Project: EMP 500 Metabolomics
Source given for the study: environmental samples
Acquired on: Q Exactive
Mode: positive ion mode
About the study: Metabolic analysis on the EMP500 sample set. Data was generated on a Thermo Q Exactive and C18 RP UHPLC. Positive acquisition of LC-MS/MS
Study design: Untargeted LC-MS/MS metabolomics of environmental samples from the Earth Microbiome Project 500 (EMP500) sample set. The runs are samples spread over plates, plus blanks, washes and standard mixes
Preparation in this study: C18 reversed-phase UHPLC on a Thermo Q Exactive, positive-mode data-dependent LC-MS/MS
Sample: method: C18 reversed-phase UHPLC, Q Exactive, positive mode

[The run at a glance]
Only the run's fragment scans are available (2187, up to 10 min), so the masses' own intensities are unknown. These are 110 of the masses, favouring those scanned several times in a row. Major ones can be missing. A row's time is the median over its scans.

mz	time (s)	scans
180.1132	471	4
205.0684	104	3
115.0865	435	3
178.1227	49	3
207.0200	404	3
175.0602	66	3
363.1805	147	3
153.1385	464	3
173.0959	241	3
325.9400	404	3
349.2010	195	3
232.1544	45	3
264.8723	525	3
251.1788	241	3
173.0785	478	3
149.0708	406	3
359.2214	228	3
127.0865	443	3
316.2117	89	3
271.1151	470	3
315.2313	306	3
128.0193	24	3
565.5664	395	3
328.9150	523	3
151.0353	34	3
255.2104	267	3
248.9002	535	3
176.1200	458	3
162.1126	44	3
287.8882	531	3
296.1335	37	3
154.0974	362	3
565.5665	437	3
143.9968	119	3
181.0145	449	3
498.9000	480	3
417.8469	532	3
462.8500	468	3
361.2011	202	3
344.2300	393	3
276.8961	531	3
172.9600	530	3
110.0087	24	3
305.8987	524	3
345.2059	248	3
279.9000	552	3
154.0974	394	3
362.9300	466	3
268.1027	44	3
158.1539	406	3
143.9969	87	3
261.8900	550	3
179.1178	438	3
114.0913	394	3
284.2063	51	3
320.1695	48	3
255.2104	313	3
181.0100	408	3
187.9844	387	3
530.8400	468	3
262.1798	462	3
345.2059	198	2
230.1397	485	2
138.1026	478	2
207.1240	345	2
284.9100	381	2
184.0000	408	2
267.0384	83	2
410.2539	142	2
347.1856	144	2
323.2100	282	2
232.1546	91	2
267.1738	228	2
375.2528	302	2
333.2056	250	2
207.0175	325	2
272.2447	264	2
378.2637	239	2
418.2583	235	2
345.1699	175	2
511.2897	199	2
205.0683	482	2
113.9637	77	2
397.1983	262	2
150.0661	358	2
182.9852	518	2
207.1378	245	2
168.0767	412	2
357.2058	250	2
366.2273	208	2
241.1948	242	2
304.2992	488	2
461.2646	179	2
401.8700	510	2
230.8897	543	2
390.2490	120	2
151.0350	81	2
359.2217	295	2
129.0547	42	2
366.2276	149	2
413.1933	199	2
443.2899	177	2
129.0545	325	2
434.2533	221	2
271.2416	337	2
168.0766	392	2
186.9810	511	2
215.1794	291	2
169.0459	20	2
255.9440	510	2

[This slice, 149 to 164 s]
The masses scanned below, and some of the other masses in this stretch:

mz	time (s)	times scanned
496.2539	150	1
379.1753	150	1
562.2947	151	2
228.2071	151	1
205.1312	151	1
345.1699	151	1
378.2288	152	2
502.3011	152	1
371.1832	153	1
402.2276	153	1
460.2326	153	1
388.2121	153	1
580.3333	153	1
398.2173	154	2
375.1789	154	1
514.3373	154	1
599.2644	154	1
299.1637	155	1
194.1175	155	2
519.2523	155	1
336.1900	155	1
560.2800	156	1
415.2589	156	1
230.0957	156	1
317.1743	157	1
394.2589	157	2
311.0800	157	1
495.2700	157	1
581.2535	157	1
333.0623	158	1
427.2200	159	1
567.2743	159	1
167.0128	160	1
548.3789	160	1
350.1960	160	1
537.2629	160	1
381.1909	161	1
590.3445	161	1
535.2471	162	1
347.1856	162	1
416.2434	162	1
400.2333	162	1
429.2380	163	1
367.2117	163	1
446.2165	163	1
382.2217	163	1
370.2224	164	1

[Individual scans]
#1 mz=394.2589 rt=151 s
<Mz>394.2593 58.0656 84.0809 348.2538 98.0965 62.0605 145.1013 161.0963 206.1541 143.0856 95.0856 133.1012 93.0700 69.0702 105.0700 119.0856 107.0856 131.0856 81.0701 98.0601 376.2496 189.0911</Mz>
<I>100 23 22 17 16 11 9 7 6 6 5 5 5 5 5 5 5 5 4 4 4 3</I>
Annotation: Ion formula C22H36NO5+; adduct and structure open.
Assigned peaks: 58.0656 = C3H8N+ | 62.0605 = C2H8NO+ | 69.0702 = C5H9+ | 81.0701 = C6H9+ | 84.0809 = C5H10N+ | 93.0700 = C7H9+ | 95.0856 = C7H11+ | 98.0601 = C5H8NO+ | 98.0965 = C6H12N+ | 105.0700 = C8H9+ | 107.0856 = C8H11+ | 119.0856 = C9H11+ | 131.0856 = C10H11+ | 133.1012 = C10H13+ | 143.0856 = C11H11+ | 145.1013 = C11H13+ | 161.0963 = C11H13O+ | 189.0911 = C12H13O2+ | 206.1541 = C13H20NO+ | 348.2538 = C21H34NO3+ loss of CH2O2 | 376.2496 = C22H34NO4+ loss of H2O | 394.2593 = precursor

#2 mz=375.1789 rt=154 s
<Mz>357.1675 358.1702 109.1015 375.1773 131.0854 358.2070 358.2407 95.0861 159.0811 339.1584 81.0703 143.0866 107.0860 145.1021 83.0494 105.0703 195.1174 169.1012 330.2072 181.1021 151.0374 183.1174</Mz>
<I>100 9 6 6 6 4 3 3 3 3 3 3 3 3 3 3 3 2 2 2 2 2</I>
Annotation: Tentative composition C19H28NaO6+. Another ion of the same compound would help confirm this.
Assigned peaks: 109.1015 = C8H13+ | 131.0854 = C10H11+ | 357.1675 = C19H26NaO5+ loss of H2O | 375.1773 = precursor

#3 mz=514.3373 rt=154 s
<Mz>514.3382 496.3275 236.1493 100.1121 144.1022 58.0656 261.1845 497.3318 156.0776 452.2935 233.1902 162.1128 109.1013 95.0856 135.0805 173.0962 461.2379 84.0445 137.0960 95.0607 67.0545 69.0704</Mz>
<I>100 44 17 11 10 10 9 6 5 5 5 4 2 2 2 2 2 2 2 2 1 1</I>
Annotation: Tentative composition C27H48NO8+.
Assigned peaks: 58.0656 = C3H8N+ | 95.0856 = C7H11+ | 100.1121 = C6H14N+ | 109.1013 = C8H13+ | 135.0805 = C9H11O+ | 144.1022 = C7H14NO2+ | 162.1128 = C7H16NO3+ | 233.1902 = C16H25O+ | 236.1493 = C10H22NO5+ | 261.1845 = C17H25O2+ | 496.3275 = C27H46NO7+ loss of H2O | 514.3382 = precursor

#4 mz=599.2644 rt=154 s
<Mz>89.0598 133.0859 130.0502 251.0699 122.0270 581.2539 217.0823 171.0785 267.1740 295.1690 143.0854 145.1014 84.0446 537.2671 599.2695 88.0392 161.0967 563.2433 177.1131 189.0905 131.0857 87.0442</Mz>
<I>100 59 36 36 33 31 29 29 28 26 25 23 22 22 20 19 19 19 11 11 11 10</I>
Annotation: Precursor loses H2O to 581.2539, 2 H2O to 563.2433. Low-mass fragments fit 145.1014 C11H13+, 143.0854 C11H11+, 131.0857 C10H11+, 130.0502 C5H8NO3+, 89.0598 C4H9O2+, 88.0392 C3H6NO2+, 87.0442 C4H7O2+, 84.0446 C4H6NO+. Often a marker: 89.0598 (polyethylene glycol unit), 84.0446 (glutamate or glutamine fragment); isomers are possible.

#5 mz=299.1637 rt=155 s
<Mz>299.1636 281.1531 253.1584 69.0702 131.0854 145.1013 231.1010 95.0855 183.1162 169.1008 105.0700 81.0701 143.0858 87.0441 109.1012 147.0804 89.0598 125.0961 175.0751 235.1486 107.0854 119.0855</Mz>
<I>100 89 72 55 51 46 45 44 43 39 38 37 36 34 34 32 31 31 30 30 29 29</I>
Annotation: Ion formula C19H23O3+; adduct and structure open.
Assigned peaks: 69.0702 = C5H9+ | 81.0701 = C6H9+ | 87.0441 = C4H7O2+ | 95.0855 = C7H11+ | 105.0700 = C8H9+ | 107.0854 = C8H11+ | 109.1012 = C8H13+ | 119.0855 = C9H11+ | 125.0961 = C8H13O+ | 131.0854 = C10H11+ | 143.0858 = C11H11+ | 145.1013 = C11H13+ | 147.0804 = C10H11O+ | 169.1008 = C13H13+ | 175.0751 = C11H11O2+ | 183.1162 = C14H15+ | 231.1010 = C14H15O3+ loss of C5H8 | 235.1486 = C18H19+ loss of CH2O2 + H2O | 253.1584 = C18H21O+ loss of CH2O2 | 281.1531 = C19H21O2+ loss of H2O | 299.1636 = precursor

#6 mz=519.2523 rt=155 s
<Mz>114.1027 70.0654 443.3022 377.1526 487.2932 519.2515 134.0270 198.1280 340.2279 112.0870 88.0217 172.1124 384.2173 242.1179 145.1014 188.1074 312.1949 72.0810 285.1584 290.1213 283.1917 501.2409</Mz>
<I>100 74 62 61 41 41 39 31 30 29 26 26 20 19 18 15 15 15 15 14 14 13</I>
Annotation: Precursor loses H2O to 501.2409. Low-mass fragments fit 172.1124 C12H14N+, 145.1014 C11H13+, 72.0810 C4H10N+, 70.0654 C4H8N+. Often a marker: 70.0654 (proline immonium); isomers are possible.

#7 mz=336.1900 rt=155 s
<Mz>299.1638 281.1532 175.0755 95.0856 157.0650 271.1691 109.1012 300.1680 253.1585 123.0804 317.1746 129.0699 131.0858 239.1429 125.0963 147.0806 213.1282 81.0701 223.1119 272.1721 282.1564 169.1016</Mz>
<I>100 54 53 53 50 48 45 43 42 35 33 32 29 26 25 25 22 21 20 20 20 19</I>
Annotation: Tentative composition C17H26N3O4+. This scan alone may not settle the call.
Assigned peaks: 81.0701 = C6H9+ | 95.0856 = C7H11+ | 109.1012 = C8H13+ | 123.0804 = C8H11O+ | 125.0963 = C8H13O+ | 129.0699 = C10H9+ | 131.0858 = C10H11+ | 147.0806 = C10H11O+ | 157.0650 = C11H9O+ | 169.1016 = C13H13+ | 175.0755 = C11H11O2+ | 213.1282 = C15H17O+ | 223.1119 = C16H15O+ | 239.1429 = C15H17N3+• | 253.1585 = C16H19N3+• | 271.1691 = C16H21N3O+• | 281.1532 = C17H19N3O+• | 299.1638 = C17H21N3O2+• | 317.1746 = C17H23N3O3+•
Chance of each structure for C17H25N3O4 [M+H]+: Gly-Leu-Phe, CC(C)CC(NC(=O)CN)C(=O)NC(Cc1ccccc1)C(=O)O (18%) | Gly-Phe-Leu, CC(C)CC(NC(=O)C(Cc1ccccc1)NC(=O)CN)C(=O)O (3%) | Gly-Phe-Ile, CCC(C)C(NC(=O)C(Cc1ccccc1)NC(=O)CN)C(=O)O (3%) | Gly-Ile-Phe, CCC(C)C(NC(=O)CN)C(=O)NC(Cc1ccccc1)C(=O)O (3%) | none of these (73%)

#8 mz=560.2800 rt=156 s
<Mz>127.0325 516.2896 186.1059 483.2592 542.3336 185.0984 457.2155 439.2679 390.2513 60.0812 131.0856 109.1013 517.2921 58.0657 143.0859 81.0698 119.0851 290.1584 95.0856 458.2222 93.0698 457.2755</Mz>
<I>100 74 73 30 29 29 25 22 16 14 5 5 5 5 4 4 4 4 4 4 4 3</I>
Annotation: Precursor loses CO2 to 516.2896. Low-mass fragments fit 131.0856 C10H11+, 109.1013 C8H13+, 60.0812 C3H10N+.

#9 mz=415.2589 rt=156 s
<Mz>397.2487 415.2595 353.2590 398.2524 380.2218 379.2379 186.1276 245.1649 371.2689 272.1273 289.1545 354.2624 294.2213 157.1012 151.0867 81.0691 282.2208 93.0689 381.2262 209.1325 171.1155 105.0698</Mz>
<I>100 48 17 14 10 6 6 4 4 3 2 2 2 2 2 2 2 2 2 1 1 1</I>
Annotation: C24H35N2O4+; most likely C24H34N2O4 as [M+H]+. No structure assigned.
Assigned peaks: 186.1276 = C13H16N+ | 353.2590 = C23H33N2O+ loss of CH2O3 | 379.2379 = C24H31N2O2+ loss of 2 H2O | 380.2218 = C24H30NO3+ loss of H2O + NH3 | 397.2487 = C24H33N2O3+ loss of H2O | 415.2595 = precursor

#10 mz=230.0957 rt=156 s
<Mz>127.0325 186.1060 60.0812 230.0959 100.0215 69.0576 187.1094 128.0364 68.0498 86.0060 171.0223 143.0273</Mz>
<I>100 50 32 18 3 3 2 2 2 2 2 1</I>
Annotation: Level 2: Ergothioneine | C9H15N3O2S | [M+H]+ | C[N+](C)(C)C(Cc1c[nH]c(=S)[nH]1)C(=O)[O-].
Assigned peaks: 60.0812 = C3H10N+ protonated trimethylamine | 68.0498 = C4H6N+ | 86.0060 = C3H4NS+ | 100.0215 = C4H6NS+ | 127.0325 = C5H7N2S+ | 143.0273 = C5H7N2OS+ loss of C4H9NO | 171.0223 = C6H7N2O2S+ loss of C3H9N | 186.1060 = C8H16N3S+ loss of CO2 | 230.0959 = precursor

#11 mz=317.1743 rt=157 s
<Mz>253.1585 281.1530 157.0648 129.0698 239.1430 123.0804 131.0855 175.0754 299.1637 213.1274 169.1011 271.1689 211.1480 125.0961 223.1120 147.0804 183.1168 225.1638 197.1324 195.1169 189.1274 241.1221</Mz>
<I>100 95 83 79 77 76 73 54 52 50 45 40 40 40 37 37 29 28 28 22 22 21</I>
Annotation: Ion formula C19H25O4+; adduct and structure open.
Assigned peaks: 123.0804 = C8H11O+ | 125.0961 = C8H13O+ | 129.0698 = C10H9+ | 131.0855 = C10H11+ | 147.0804 = C10H11O+ | 157.0648 = C11H9O+ | 169.1011 = C13H13+ | 175.0754 = C11H11O2+ | 183.1168 = C14H15+ | 189.1274 = C13H17O+ | 195.1169 = C15H15+ | 197.1324 = C15H17+ | 211.1480 = C16H19+ | 213.1274 = C15H17O+ | 223.1120 = C16H15O+ | 225.1638 = C17H21+ loss of C2H4O4 | 239.1430 = C17H19O+ loss of C2H6O3 | 241.1221 = C16H17O2+ loss of C3H8O2 | 253.1585 = C18H21O+ loss of CH2O2 + H2O | 271.1689 = C18H23O2+ loss of CH2O2 | 281.1530 = C19H21O2+ loss of 2 H2O | 299.1637 = C19H23O3+ loss of H2O

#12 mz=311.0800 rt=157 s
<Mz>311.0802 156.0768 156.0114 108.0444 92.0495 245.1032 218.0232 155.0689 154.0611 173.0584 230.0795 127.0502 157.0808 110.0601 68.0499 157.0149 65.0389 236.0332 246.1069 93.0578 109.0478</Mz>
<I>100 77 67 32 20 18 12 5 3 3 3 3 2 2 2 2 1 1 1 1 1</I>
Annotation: C12H14N4O4S, seen as [M+H]+. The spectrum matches Sulfadimethoxine, COc1cc(NS(=O)(=O)c2ccc(N)cc2)nc(OC)n1 (MSI level 2). Alternative with the same formula: Sulfadoxine (COc1ncnc(NS(=O)(=O)c2ccc(N)cc2)c1OC). Belongs to Benzene and substituted derivatives.
Assigned peaks: 65.0389 = C5H5+ | 92.0495 = C6H6N+ | 108.0444 = C6H6NO+ | 110.0601 = C6H8NO+ | 127.0502 = C5H7N2O2+ | 154.0611 = C6H8N3O2+ | 156.0114 = C6H6NO2S+ | 156.0768 = C6H10N3O2+ | 218.0232 = C6H8N3O4S+ loss of C6H7N | 245.1032 = C12H13N4O2+ loss of H2O2S | 311.0802 = precursor

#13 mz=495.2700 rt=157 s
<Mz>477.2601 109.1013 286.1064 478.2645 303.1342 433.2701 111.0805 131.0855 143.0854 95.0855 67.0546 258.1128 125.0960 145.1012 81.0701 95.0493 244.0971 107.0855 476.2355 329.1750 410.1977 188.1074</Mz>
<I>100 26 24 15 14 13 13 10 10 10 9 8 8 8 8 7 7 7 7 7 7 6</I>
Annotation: Tentative composition C25H39N2O8+. Another ion of the same compound would help confirm this.
Assigned peaks: 67.0546 = C5H7+ | 81.0701 = C6H9+ | 95.0493 = C6H7O+ | 95.0855 = C7H11+ | 107.0855 = C8H11+ | 109.1013 = C8H13+ | 111.0805 = C7H11O+ | 125.0960 = C8H13O+ | 131.0855 = C10H11+ | 143.0854 = C11H11+ | 145.1012 = C11H13+ | 188.1074 = C12H14NO+ | 244.0971 = C14H14NO3+ | 258.1128 = C15H16NO3+ | 303.1342 = C16H19N2O4+ | 329.1750 = C20H25O4+ | 410.1977 = C24H28NO5+ | 433.2701 = C24H37N2O5+ loss of CH2O3 | 477.2601 = C25H37N2O7+ loss of H2O

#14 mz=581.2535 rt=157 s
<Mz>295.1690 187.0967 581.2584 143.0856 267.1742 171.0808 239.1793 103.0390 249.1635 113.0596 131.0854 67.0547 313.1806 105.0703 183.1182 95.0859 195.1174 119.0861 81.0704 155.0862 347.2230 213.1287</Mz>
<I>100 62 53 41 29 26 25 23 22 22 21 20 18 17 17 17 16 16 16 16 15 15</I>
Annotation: Formula candidates: C36H37O7+ 0.50. If right, neutral C36H36O7, [M+H]+. If C36H37O7+: fragments: 313.1806 C20H25O3+, 295.1690 C20H23O2+, 267.1742 C19H23O+, 249.1635 C19H21+, 239.1793 C18H23+, 195.1174 C15H15+, 187.0967 C9H15O4+, 171.0808 C12H11O+, 155.0862 C12H11+, 143.0856 C11H11+, 131.0854 C10H11+, 119.0861 C9H11+, 113.0596 C6H9O2+, 105.0703 C8H9+, 103.0390 C4H7O3+, 95.0859 C7H11+, 81.0704 C6H9+, 67.0547 C5H7+.

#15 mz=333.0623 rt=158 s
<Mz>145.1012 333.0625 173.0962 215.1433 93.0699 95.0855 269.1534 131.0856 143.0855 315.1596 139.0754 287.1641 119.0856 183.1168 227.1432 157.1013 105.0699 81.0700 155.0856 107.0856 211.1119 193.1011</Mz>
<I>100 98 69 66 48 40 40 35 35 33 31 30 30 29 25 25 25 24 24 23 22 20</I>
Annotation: Comes out with scan 12, and the two masses fit one molecule, C12H14N4O4S, as [M+H]+ there and [M+Na]+ here. [M+Na]+ of C12H14N4O4S; a weak lead is Sulfadimethoxine, COc1cc(NS(=O)(=O)c2ccc(N)cc2)nc(OC)n1 or something close to it. Another ion of the same compound would help confirm this.
Assigned peaks: 81.0700 = C6H9+ | 93.0699 = C7H9+ | 95.0855 = C7H11+ | 105.0699 = C8H9+ | 107.0856 = C8H11+ | 119.0856 = C9H11+ | 131.0856 = C10H11+ | 139.0754 = C8H11O2+ | 333.0625 = precursor

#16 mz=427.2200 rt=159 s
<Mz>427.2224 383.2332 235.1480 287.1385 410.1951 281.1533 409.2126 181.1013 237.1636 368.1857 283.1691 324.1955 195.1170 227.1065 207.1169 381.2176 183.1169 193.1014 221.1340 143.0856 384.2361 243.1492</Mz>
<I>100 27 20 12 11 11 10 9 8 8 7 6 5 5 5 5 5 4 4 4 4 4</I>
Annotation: Ion formula C24H31N2O5+; adduct and structure open.
Assigned peaks: 143.0856 = C11H11+ | 181.1013 = C14H13+ | 183.1169 = C14H15+ | 193.1014 = C15H13+ | 195.1170 = C15H15+ | 207.1169 = C16H15+ | 227.1065 = C15H15O2+ | 235.1480 = C18H19+ | 237.1636 = C18H21+ | 243.1492 = C15H19N2O+ | 281.1533 = C19H21O2+ | 283.1691 = C19H23O2+ | 287.1385 = C16H19N2O3+ | 324.1955 = C21H26NO2+ | 368.1857 = C22H26NO4+ loss of C2H5NO | 381.2176 = C23H29N2O3+ loss of CH2O2 | 383.2332 = C23H31N2O3+ loss of CO2 | 409.2126 = C24H29N2O4+ loss of H2O | 410.1951 = C24H28NO5+ loss of NH3 | 427.2224 = precursor

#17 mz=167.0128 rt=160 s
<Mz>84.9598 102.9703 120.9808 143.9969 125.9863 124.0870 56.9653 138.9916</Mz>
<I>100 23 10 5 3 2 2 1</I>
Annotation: Likely inorganic or metal-containing ion.

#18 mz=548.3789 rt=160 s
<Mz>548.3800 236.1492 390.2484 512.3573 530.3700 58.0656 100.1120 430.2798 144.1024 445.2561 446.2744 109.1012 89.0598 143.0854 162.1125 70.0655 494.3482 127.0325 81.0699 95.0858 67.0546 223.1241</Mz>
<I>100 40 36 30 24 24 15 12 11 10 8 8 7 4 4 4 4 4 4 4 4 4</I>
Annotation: C28H54NO9+; most likely C28H53NO9 as [M+H]+. No structure assigned.
Assigned peaks: 58.0656 = C3H8N+ | 67.0546 = C5H7+ | 70.0655 = C4H8N+ | 81.0699 = C6H9+ | 89.0598 = C4H9O2+ | 95.0858 = C7H11+ | 100.1120 = C6H14N+ | 109.1012 = C8H13+ | 143.0854 = C11H11+ | 144.1024 = C7H14NO2+ | 162.1125 = C7H16NO3+ | 236.1492 = C10H22NO5+ | 390.2484 = C19H36NO7+ | 430.2798 = C22H40NO7+ | 446.2744 = C22H40NO8+ | 494.3482 = C28H48NO6+ loss of 3 H2O | 512.3573 = C28H50NO7+ loss of 2 H2O | 530.3700 = C28H52NO8+ loss of H2O | 548.3800 = precursor

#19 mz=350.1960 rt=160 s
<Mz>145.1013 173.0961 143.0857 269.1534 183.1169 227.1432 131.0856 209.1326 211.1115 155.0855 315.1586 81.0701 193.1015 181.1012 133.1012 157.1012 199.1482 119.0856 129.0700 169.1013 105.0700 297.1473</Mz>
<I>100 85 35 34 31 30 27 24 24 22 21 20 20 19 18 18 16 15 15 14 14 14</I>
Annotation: C19H28NO5+; most likely C19H24O5 as [M+NH4]+. No structure assigned.
Assigned peaks: 81.0701 = C6H9+ | 105.0700 = C8H9+ | 119.0856 = C9H11+ | 129.0700 = C10H9+ | 131.0856 = C10H11+ | 133.1012 = C10H13+ | 143.0857 = C11H11+ | 145.1013 = C11H13+ | 155.0855 = C12H11+ | 157.1012 = C12H13+ | 169.1013 = C13H13+ | 173.0961 = C12H13O+ | 181.1012 = C14H13+ | 183.1169 = C14H15+ | 199.1482 = C15H19+ | 209.1326 = C16H17+ | 227.1432 = C16H19O+ | 269.1534 = C18H21O2+ | 297.1473 = C19H21O3+ loss of 2 H2O + NH3 | 315.1586 = C19H23O4+ loss of H2O + NH3

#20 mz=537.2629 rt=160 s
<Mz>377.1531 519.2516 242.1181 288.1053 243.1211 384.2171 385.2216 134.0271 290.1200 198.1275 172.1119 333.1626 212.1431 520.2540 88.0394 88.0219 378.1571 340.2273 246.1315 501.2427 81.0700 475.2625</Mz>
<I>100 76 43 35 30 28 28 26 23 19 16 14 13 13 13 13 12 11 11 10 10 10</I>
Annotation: C27H41N2O7S+; most likely C27H40N2O7S as [M+H]+. No structure assigned.
Assigned peaks: 81.0700 = C6H9+ | 88.0219 = C3H6NS+ | 88.0394 = C3H6NO2+ | 134.0271 = C4H8NO2S+ | 172.1119 = C12H14N+ | 198.1275 = C14H16N+ | 212.1431 = C15H18N+ | 242.1181 = C15H16NO2+ | 243.1211 = C16H19S+ | 246.1315 = C15H20NS+ | 288.1053 = C16H18NO2S+ | 290.1200 = C16H20NO2S+ | 333.1626 = C18H25N2O2S+ | 340.2273 = C22H30NO2+ | 377.1531 = C19H25N2O4S+ | 384.2171 = C23H30NO4+ | 475.2625 = C26H39N2O4S+ loss of CH2O3 | 501.2427 = C27H37N2O5S+ loss of 2 H2O | 519.2516 = C27H39N2O6S+ loss of H2O

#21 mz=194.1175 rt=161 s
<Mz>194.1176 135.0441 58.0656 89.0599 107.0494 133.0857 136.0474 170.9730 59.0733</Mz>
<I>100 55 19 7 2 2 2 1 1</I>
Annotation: C11H16NO2+; most likely C11H16NO2 as [M]+. No structure assigned.
Assigned peaks: 58.0656 = C3H8N+ | 107.0494 = C7H7O+ loss of C4H9NO | 135.0441 = C8H7O2+ loss of C3H9N | 194.1176 = precursor
Chance of each structure for C11H16NO2 [M]+: (4-carboxyphenyl)methyl-trimethylazanium, C[N+](C)(C)Cc1ccc(C(=O)O)cc1 (57%) | (3-carboxyphenyl)methyl-trimethylazanium, C[N+](C)(C)Cc1cccc(C(=O)O)c1 (6%) | none of these (37%)

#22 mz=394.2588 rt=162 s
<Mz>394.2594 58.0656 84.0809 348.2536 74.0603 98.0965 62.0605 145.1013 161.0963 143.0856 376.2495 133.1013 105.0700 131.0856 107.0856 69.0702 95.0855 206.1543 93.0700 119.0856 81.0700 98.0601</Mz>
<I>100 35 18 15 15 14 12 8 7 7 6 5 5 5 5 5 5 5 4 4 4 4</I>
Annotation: Ion formula C22H36NO5+; adduct and structure open.
Assigned peaks: 58.0656 = C3H8N+ | 62.0605 = C2H8NO+ | 69.0702 = C5H9+ | 74.0603 = C3H8NO+ | 81.0700 = C6H9+ | 84.0809 = C5H10N+ | 93.0700 = C7H9+ | 95.0855 = C7H11+ | 98.0601 = C5H8NO+ | 98.0965 = C6H12N+ | 105.0700 = C8H9+ | 107.0856 = C8H11+ | 119.0856 = C9H11+ | 131.0856 = C10H11+ | 133.1013 = C10H13+ | 143.0856 = C11H11+ | 145.1013 = C11H13+ | 161.0963 = C11H13O+ | 206.1543 = C13H20NO+ | 348.2536 = C21H34NO3+ loss of CH2O2 | 376.2495 = C22H34NO4+ loss of H2O | 394.2594 = precursor

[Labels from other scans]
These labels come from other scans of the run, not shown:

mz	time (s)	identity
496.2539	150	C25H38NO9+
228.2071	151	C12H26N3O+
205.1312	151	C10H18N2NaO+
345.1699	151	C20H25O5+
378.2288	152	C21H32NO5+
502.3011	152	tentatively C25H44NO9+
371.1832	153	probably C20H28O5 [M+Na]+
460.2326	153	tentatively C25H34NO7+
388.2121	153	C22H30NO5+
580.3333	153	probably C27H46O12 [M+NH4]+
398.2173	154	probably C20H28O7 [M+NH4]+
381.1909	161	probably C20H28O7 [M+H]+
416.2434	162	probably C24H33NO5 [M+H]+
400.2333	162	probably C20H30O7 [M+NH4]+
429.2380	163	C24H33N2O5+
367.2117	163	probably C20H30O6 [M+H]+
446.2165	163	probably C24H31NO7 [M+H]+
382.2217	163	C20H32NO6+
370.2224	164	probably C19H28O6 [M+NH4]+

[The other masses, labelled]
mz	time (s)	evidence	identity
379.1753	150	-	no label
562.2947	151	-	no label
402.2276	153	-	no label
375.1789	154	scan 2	tentatively C19H28NaO6+
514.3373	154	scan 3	tentatively C27H48NO8+
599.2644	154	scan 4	no label
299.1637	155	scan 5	C19H23O3+
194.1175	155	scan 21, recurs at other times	probably C11H16NO2 [M]+ (perhaps background, or a peak's tail)
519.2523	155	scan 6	no label
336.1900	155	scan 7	tentatively C17H26N3O4+
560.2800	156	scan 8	no label
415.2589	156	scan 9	probably C24H34N2O4 [M+H]+
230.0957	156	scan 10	putatively Ergothioneine, C9H15N3O2S [M+H]+
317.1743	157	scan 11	C19H25O4+
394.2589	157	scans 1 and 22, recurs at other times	C22H36NO5+ (perhaps background, or a peak's tail)
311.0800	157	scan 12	putatively Sulfadimethoxine or an isomer, C12H14N4O4S [M+H]+, often an added standard
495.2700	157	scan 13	tentatively C25H39N2O8+
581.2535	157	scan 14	no label
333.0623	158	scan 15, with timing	probably [M+Na]+ of the molecule that gives 311.0800 (putatively Sulfadimethoxine or an isomer), often an added standard
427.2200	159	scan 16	C24H31N2O5+
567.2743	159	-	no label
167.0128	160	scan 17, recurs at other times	probably an inorganic or metal-containing ion (perhaps background, or a peak's tail)
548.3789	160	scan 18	probably C28H53NO9 [M+H]+
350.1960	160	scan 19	probably C19H24O5 [M+NH4]+
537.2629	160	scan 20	probably C27H40N2O7S [M+H]+
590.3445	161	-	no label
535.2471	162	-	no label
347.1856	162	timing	probably [M+H-2H2O]+ of the molecule that gives 400.2333 (C20H30O7)

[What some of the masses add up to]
- At 157 s, 2 masses probably come from one molecule, putatively Sulfadimethoxine or an isomer (C12H14N4O4S), often an added standard: 311.0800 [M+H]+ and 333.0623 [M+Na]+.
- At 162 s, 2 masses probably come from one molecule, C20H30O7: 400.2333 [M+NH4]+ and 347.1856 [M+H-2H2O]+.